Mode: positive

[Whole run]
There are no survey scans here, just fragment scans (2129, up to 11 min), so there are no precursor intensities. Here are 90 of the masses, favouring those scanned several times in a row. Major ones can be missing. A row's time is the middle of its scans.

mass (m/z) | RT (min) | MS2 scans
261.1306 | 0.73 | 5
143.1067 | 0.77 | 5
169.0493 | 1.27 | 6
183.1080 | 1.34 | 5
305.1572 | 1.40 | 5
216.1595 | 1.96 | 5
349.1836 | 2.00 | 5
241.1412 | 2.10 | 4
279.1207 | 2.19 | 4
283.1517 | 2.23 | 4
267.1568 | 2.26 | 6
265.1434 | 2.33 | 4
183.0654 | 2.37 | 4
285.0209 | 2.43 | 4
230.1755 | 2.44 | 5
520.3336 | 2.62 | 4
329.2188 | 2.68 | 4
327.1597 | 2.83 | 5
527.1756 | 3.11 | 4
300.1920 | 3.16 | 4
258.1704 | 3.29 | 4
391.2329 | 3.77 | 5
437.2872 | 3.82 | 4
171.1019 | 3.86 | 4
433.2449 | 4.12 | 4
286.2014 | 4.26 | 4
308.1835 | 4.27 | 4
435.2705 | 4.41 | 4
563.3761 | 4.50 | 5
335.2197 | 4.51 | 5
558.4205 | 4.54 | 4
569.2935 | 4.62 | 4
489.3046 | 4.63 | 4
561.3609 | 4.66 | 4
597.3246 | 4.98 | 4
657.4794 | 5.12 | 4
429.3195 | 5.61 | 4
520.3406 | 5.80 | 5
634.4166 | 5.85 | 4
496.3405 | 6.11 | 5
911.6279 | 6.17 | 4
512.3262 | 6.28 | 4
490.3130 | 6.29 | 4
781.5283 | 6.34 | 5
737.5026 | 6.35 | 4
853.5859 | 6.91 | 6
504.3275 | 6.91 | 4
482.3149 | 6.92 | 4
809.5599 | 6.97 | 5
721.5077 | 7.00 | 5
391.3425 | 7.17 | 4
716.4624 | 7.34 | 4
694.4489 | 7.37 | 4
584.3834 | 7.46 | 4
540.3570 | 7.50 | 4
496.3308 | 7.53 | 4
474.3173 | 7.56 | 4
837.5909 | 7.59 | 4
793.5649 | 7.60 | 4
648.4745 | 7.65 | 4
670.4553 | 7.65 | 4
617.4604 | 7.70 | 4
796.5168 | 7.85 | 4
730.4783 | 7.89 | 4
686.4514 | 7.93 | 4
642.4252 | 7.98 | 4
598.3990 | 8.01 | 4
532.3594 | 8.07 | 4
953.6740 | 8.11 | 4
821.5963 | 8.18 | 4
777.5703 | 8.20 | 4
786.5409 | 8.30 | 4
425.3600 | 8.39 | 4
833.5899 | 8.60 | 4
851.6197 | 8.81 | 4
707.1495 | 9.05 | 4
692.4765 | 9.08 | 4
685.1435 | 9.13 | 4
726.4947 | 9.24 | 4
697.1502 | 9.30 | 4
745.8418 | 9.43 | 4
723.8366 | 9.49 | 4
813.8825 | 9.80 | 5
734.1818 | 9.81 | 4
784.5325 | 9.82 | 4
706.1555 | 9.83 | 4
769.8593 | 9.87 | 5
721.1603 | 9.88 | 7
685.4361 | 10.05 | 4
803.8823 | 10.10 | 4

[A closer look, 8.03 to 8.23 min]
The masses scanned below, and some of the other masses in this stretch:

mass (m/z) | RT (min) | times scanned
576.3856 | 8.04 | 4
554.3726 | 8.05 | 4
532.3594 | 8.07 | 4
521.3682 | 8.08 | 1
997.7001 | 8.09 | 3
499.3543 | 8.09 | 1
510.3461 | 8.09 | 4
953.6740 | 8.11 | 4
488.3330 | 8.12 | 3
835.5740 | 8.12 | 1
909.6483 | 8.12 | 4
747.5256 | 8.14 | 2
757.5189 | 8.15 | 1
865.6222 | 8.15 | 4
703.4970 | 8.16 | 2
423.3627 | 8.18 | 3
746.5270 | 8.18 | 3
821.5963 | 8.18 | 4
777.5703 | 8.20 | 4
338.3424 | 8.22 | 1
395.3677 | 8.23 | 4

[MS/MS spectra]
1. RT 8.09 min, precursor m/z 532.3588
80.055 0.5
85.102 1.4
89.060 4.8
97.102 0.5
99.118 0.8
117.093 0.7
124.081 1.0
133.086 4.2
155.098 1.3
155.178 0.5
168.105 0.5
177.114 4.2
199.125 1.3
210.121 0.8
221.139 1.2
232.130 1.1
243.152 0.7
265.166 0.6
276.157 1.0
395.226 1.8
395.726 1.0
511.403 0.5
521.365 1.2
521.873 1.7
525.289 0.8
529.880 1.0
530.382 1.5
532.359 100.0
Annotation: By mass alone: 133.086 C6H13O3+, 89.060 C4H9O2+, 85.102 C6H13+. Often a marker: 133.086 (polyethylene glycol unit), 89.060 (polyethylene glycol unit); isomers are possible.

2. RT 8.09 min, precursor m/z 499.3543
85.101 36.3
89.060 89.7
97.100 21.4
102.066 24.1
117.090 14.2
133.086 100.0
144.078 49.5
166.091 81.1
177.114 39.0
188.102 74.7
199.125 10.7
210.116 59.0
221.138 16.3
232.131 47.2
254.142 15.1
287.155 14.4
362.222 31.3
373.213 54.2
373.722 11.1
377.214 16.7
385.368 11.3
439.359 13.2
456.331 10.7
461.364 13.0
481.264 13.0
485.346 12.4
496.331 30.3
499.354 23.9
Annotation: By mass alone: 133.086 C6H13O3+, 102.066 C3H8N3O+, 89.060 C4H9O2+, 85.101 C6H13+. Often a marker: 133.086 (polyethylene glycol unit), 89.060 (polyethylene glycol unit); isomers are possible.

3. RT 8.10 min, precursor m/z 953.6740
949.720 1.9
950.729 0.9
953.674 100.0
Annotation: Best ion formula, uncertain: C48H98NaO16+. This ion alone may not settle the call.

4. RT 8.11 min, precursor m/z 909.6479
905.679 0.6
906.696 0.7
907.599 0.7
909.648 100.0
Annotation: Best ion formula, uncertain: C46H94NaO15+. This ion alone may not settle the call.

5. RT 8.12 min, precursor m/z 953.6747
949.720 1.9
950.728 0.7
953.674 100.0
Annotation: Best ion formula, uncertain: C48H98NaO16+. This ion alone may not settle the call.

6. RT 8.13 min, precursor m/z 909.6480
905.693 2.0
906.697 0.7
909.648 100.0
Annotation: Best ion formula, uncertain: C46H94NaO15+. This ion alone may not settle the call.

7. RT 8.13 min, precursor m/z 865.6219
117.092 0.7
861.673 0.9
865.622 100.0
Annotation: Best ion formula, uncertain: C44H90NaO14+. This ion alone may not settle the call.

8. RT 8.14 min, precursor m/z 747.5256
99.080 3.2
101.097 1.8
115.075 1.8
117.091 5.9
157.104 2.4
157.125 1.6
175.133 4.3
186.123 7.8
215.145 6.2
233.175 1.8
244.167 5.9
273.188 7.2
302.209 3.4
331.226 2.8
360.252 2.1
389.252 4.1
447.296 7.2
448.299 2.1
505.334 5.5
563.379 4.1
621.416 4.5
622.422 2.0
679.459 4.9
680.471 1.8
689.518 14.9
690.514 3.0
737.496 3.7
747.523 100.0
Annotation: By mass alone: 117.091 C6H13O2+, 115.075 C6H11O2+.

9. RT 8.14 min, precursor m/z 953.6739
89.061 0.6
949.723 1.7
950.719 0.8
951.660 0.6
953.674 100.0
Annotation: Ion formula C48H98NaO16+; adduct and structure open. This ion alone may not settle the call.

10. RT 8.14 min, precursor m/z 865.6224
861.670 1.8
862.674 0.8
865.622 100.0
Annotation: Best ion formula, uncertain: C44H90NaO14+. This ion alone may not settle the call.

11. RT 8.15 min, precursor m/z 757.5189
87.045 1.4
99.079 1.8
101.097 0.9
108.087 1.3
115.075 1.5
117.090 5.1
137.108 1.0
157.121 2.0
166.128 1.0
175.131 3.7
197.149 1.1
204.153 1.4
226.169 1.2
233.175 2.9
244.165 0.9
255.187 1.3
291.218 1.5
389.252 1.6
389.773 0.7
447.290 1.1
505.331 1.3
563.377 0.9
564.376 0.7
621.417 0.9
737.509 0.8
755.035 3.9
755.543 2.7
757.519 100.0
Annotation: By mass alone: 137.108 C8H13N2+, 115.075 C6H11O2+.

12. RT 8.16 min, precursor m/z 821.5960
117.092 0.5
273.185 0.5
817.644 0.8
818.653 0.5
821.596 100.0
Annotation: Best ion formula, uncertain: C42H86NaO13+. This ion alone may not settle the call.

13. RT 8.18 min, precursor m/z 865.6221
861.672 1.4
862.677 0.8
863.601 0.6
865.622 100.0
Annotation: Best ion formula, uncertain: C44H90NaO14+. This ion alone may not settle the call.

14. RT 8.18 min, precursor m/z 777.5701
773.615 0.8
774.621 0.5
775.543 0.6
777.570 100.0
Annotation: Best ion formula, uncertain: C40H82NaO12+. This ion alone may not settle the call.

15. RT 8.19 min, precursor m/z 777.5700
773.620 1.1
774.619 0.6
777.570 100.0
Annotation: Best ion formula, uncertain: C40H82NaO12+. This ion alone may not settle the call.

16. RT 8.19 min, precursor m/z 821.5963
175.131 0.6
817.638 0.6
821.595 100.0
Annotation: Best ion formula, uncertain: C42H86NaO13+. This ion alone may not settle the call.

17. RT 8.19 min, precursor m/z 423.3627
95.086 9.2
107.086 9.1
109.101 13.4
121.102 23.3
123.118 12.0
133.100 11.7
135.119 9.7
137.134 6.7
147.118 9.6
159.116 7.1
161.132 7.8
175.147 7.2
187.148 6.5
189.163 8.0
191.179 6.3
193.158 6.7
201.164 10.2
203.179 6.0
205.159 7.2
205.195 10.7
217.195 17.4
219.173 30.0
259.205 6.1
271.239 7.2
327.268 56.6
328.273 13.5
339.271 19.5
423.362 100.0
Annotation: C30H47O+; most likely C30H46O as [M+H]+. No structure assigned. Estimated probability 0.85.
Peaks: 423.362 = precursor; 327.268 = C23H35O+ (C7H12 lost); 259.205 = C18H27O+ (C12H20 lost); 219.173 = C15H23O+; 217.195 = C16H25+; 205.195 = C15H25+; 205.159 = C14H21O+; 203.179 = C15H23+; 201.164 = C15H21+; 193.158 = C13H21O+; 191.179 = C14H23+; 189.163 = C14H21+; 187.148 = C14H19+; 175.147 = C13H19+; 161.132 = C12H17+; 159.116 = C12H15+; 109.101 = C8H13+; 107.086 = C8H11+; 95.086 = C7H11+

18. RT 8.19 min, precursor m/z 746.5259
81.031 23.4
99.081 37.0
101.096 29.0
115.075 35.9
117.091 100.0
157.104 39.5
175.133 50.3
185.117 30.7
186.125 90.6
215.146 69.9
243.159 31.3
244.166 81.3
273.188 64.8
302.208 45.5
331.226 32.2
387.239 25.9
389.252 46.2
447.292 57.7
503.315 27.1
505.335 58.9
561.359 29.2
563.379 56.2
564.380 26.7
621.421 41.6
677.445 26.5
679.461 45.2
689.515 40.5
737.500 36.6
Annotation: By mass alone: 115.075 C6H11O2+, 101.096 C6H13O+, 99.081 C6H11O+.

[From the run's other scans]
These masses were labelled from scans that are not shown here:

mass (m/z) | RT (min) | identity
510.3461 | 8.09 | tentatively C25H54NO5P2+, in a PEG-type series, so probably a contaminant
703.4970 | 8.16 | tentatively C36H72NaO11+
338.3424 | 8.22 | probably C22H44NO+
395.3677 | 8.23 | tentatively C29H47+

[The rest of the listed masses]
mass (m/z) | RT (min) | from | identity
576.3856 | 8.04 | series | probably an ethoxylated polymer, in a series 44.026 Da apart in neutral mass
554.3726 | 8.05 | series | probably an ethoxylated polymer, in a series 44.026 Da apart in neutral mass
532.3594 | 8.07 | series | probably an ethoxylated polymer, in a series 44.026 Da apart in neutral mass
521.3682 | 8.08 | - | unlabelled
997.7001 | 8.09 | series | probably an ethoxylated polymer, in a series 44.026 Da apart in neutral mass
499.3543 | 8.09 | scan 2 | unlabelled
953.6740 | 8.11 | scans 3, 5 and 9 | tentatively C48H98NaO16+, in a PEG-type series, so probably a contaminant
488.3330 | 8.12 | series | probably an ethoxylated polymer, in a series 44.026 Da apart in neutral mass
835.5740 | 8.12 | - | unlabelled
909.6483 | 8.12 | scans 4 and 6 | tentatively C46H94NaO15+, in a PEG-type series, so probably a contaminant
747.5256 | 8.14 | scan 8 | unlabelled
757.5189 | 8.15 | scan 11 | unlabelled
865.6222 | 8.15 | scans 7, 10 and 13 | tentatively C44H90NaO14+, in a PEG-type series, so probably a contaminant
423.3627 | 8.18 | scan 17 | probably C30H46O [M+H]+
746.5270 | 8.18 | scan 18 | unlabelled
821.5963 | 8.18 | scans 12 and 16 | tentatively C42H86NaO13+, in a PEG-type series, so probably a contaminant
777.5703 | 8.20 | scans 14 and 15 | tentatively C40H82NaO12+, in a PEG-type series, so probably a contaminant